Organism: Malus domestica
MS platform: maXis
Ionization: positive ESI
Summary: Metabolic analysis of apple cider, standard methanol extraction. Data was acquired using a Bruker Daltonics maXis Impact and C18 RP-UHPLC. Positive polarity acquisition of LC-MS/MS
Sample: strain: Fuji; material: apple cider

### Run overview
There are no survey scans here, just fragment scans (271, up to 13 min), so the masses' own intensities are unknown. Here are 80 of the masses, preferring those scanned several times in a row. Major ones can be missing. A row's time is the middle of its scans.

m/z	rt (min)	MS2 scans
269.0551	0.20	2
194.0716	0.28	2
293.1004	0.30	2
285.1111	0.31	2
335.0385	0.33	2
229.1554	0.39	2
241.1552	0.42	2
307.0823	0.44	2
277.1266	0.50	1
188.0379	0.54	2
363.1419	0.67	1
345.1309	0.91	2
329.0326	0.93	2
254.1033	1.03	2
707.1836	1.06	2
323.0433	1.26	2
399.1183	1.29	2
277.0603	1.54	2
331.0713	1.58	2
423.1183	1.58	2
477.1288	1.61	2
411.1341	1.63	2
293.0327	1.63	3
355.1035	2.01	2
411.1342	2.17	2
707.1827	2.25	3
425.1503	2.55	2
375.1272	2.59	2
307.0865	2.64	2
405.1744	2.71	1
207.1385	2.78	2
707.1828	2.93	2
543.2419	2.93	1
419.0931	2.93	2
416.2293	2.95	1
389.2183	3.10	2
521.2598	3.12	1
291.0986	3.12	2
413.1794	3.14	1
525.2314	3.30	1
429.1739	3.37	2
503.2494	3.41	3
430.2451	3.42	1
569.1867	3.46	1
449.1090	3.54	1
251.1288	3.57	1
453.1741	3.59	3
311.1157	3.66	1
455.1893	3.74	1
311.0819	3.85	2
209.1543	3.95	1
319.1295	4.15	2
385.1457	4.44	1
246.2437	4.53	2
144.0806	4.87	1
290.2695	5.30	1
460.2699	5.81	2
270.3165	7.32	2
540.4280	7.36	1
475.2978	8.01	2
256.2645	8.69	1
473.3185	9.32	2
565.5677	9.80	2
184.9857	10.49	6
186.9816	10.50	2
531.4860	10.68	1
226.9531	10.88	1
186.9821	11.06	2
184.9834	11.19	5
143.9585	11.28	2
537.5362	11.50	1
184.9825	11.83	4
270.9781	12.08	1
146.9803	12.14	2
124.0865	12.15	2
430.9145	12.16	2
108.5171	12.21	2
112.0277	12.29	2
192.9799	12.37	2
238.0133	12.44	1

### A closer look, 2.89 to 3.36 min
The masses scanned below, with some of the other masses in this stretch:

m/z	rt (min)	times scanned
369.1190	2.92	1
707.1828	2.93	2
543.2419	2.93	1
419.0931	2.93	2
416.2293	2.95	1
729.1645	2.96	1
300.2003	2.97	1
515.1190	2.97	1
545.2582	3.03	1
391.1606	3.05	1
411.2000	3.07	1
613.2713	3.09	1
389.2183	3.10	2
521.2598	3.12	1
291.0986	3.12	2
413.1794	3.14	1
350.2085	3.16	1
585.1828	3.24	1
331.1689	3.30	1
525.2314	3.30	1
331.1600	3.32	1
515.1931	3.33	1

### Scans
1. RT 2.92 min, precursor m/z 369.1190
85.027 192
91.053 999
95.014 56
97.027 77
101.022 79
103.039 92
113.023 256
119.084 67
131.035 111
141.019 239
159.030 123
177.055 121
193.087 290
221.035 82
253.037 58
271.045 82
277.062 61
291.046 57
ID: Ion formula C17H21O9+; adduct and structure open. Estimated probability 0.94. Class: Organooxygen compounds. A better scan would help confirm this.
Peak formulas, by exact mass: 91.053 = C7H7+; 103.039 = C4H7O3+; 113.023 = C5H5O3+; 131.035 = C5H7O4+; 177.055 = C10H9O3+; 193.087 = C11H13O3+; 271.045 = C11H11O8+ loss of C6H10O

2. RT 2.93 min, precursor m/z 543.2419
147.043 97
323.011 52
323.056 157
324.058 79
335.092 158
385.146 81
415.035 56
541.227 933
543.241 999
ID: Ion formula C24H40NaO12+; adduct and structure open. A better scan would help confirm this.

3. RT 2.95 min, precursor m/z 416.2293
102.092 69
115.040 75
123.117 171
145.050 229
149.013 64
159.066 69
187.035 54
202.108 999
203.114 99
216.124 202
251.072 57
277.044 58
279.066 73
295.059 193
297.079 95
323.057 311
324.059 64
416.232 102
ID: Likely formula C20H33NO8 ([M+H]+, ion C20H34NO8+). A better scan would help confirm this. Estimated probability 0.89.
Peak formulas, by exact mass: 102.092 = C5H12NO+; 115.040 = C5H7O3+; 123.117 = C9H15+; 145.050 = C6H9O4+; 202.108 = C9H16NO4+; 216.124 = C10H18NO4+; 416.232 = C20H34NO8+ precursor

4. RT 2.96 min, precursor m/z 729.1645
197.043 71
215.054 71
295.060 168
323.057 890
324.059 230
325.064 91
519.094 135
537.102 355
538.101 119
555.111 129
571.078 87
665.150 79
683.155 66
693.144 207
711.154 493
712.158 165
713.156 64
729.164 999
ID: Best ion formula, uncertain: C32H34NaO18+. Estimated probability 0.59.
Chance of each structure for C32H34O18 [M+Na]+: O=C(OC1CC(O)(C(=O)O)CC(O)C1O)C1=Cc2cc(O)c(O)cc2C(c2ccc(O)c(O)c2)C1C(=O)OC1CC(O)(C(=O)O)CC(O)C1O (0.14); O=C(C=Cc1cc(O)c2c(c1)C(C(=O)OC1CC(O)(C(=O)O)CC(O)C1O)C(c1ccc(O)c(O)c1)O2)OC1CC(O)(C(=O)O)CC(O)C1O (0.07); O=C(C=Cc1cc(O)c2c(c1)C(c1ccc(O)c(O)c1)C(C(=O)OC1CC(O)(C(=O)O)CC(O)C1O)O2)OC1CC(O)(C(=O)O)CC(O)C1O (0.05); O=C(C=Cc1cc(O)c(O)c(-c2cc(C=CC(=O)OC3CC(O)(C(=O)O)CC(O)C3O)cc(O)c2O)c1)OC1CC(O)(C(=O)O)CC(O)C1O (0.04); O=C(C=Cc1ccc(O)c2c1C(C(=O)OC1CC(O)(C(=O)O)CC(O)C1O)C(c1ccc(O)c(O)c1)O2)OC1CC(O)(C(=O)O)CC(O)C1O (0.03); something else (0.67)
Peak formulas, by exact mass: 215.054 = C9H11O6+; 295.060 = C17H11O5+; 665.150 = C31H30NaO15+ loss of CH2O2 + H2O; 683.155 = C31H32NaO16+ loss of CH2O2; 711.154 = C32H32NaO17+ loss of H2O; 729.164 = C32H34NaO18+ precursor

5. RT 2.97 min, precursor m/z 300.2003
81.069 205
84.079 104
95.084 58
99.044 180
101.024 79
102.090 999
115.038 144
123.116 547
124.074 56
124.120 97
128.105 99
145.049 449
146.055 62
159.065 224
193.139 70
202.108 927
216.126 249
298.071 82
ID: Probably not a sample metabolite as such: magnesium adduct ion, MgC12H31NO4Na+. Estimated probability 0.56.

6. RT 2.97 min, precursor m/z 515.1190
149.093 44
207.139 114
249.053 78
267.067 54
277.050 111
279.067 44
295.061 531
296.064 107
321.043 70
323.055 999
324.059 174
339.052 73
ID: Likely formula C25H22O12 ([M+H]+, ion C25H23O12+). Estimated probability 0.80.
Peak formulas, by exact mass: 249.053 = C16H9O3+; 277.050 = C17H9O4+; 295.061 = C17H11O5+; 321.043 = C11H13O11+; 323.055 = C18H11O6+; 339.052 = C18H11O7+

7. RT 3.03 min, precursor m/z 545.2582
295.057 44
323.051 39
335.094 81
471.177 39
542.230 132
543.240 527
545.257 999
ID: Best ion formula, uncertain: C24H42NaO12+.

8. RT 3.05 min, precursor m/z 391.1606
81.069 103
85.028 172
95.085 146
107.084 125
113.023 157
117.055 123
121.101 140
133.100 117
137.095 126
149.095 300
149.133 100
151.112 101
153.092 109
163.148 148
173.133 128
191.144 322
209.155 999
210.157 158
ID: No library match. Tentative formulas, best first: C17H27O10+, score 0.74. The first would be C17H26O10 as [M+H]+. Assuming C17H27O10+: assigned product ions: 209.155 C13H21O2+, 191.144 C13H19O+, 173.133 C13H17+, 163.148 C12H19+, 153.092 C9H13O2+, 151.112 C10H15O+, 149.133 C11H17+, 149.095 C10H13O+, 137.095 C9H13O+, 133.100 C10H13+, 121.101 C9H13+, 117.055 C5H9O3+, 113.023 C5H5O3+, 95.085 C7H11+, 85.028 C4H5O2+, 81.069 C6H9+.

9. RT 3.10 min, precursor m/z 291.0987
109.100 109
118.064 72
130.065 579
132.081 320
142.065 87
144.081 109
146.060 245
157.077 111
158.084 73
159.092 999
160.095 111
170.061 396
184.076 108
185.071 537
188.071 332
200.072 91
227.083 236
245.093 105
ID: [M+H]+ of C14H14N2O5; best candidate, uncertain: Malonyltryptophan, O=C(O)CC(=O)NC(Cc1c[nH]c2ccccc12)C(=O)O. Estimated probability 0.66. Class: Carboxylic acids and derivatives.
Chance of each structure for C14H14N2O5 [M+H]+: Malonyltryptophan, O=C(O)CC(=O)NC(Cc1c[nH]c2ccccc12)C(=O)O (0.66); something else (0.34)
Peak formulas, by exact mass: 118.064 = C8H8N+; 130.065 = C9H8N+; 132.081 = C9H10N+; 142.065 = C10H8N+; 144.081 = C10H10N+; 146.060 = C9H8NO+; 157.077 = C10H9N2+; 159.092 = C10H11N2+; 170.061 = C11H8NO+; 184.076 = C12H10NO+; 185.071 = C11H9N2O+; 188.071 = C11H10NO2+; 200.072 = C12H10NO2+ loss of C2H5NO3; 227.083 = C13H11N2O2+ loss of CH2O2 + H2O; 245.093 = C13H13N2O3+ loss of CH2O2

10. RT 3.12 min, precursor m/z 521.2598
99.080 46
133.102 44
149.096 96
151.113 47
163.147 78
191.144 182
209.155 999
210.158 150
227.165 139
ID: Ion formula C24H41O12+; adduct and structure open.

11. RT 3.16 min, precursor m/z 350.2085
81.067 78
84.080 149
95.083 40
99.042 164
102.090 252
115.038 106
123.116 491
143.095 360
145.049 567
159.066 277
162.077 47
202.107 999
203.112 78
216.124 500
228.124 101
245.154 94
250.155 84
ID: Likely formula C18H27N3O4 ([M+H]+, ion C18H28N3O4+). A better scan would help confirm this. Estimated probability 0.77.
Peak formulas, by exact mass: 84.080 = C5H10N+; 102.090 = C5H12NO+; 115.038 = C5H7O3+; 123.116 = C9H15+; 145.049 = C6H9O4+; 202.107 = C9H16NO4+; 216.124 = C10H18NO4+; 228.124 = C14H16N2O+•; 245.154 = C16H21O2+; 250.155 = C13H20N3O2+

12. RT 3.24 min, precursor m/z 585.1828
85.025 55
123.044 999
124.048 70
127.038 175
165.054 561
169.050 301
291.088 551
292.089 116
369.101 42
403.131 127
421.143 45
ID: [M+H]+ of C26H32O15; a weak lead is 3-hydroxyphloretin 2'-O-xylosylglucoside, O=C(CCc1ccc(O)c(O)c1)c1c(O)cc(O)cc1OC1OC(COC2OCC(O)C(O)C2O)C(O)C(O)C1O or something close to it. Estimated probability 0.52. Class: Flavonoids.
Peak formulas, by exact mass: 123.044 = C7H7O2+; 127.038 = C6H7O3+; 165.054 = C9H9O3+; 169.050 = C8H9O4+; 291.088 = C15H15O6+; 369.101 = C13H21O12+

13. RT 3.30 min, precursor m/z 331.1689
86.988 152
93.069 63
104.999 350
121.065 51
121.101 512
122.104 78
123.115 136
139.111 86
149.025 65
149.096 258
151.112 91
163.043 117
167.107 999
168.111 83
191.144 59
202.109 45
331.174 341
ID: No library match. Formula: undetermined. Fragments with one fitting formula: 149.096 C10H13O+, 121.101 C9H13+.

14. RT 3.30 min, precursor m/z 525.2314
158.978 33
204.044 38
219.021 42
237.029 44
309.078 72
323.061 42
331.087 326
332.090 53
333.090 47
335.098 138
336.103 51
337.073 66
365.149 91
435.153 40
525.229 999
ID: Ion formula C24H38NaO11+; adduct and structure open. A better scan would help confirm this.

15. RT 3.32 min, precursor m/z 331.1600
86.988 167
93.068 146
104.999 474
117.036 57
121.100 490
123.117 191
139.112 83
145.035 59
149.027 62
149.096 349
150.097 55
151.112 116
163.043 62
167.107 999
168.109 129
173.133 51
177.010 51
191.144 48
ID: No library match. Formula: undetermined. Fragments with one fitting formula: 151.112 C10H15O+, 123.117 C9H15+.

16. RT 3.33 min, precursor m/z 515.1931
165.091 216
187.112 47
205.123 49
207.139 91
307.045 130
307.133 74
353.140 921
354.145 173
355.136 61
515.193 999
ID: Best ion formula, uncertain: C22H36NaO10S+. Estimated probability 0.64.
Peak formulas, by exact mass: 165.091 = C10H13O2+; 187.112 = C13H15O+; 205.123 = C13H17O2+; 207.139 = C13H19O2+; 307.045 = C9H16NaO8S+; 307.133 = C15H24NaO3S+; 353.140 = C16H26NaO5S+; 515.193 = C22H36NaO10S+ precursor

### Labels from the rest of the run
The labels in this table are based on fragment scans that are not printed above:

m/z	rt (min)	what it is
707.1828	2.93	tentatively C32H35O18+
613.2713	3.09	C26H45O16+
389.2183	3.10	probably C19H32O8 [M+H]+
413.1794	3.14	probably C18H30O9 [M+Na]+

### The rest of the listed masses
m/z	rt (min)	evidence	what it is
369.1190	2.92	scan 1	probably C17H21O9+
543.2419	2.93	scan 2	probably C24H40NaO12+
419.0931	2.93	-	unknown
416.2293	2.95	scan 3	probably C20H33NO8 [M+H]+
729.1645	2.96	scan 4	tentatively C32H34NaO18+
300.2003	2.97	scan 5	probably a magnesium adduct ion
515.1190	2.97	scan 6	probably C25H22O12 [M+H]+
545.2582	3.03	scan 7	tentatively C24H42NaO12+
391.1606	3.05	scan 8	unknown
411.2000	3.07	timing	probably [M+Na]+ of the molecule that gives 389.2183 (C19H32O8)
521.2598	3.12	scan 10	probably C24H41O12+
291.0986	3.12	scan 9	tentatively Malonyltryptophan, C14H14N2O5 [M+H]+
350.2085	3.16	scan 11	probably C18H27N3O4 [M+H]+
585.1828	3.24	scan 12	tentatively 3-hydroxyphloretin 2'-O-xylosylglucoside or an isomer, C26H32O15 [M+H]+
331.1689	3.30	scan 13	unknown
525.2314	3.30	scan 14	probably C24H38NaO11+
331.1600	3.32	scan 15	unknown
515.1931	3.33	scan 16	tentatively C22H36NaO10S+

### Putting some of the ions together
- At 3.10 min, 2 masses probably come from one molecule, C19H32O8: 389.2183 [M+H]+ and 411.2000 [M+Na]+.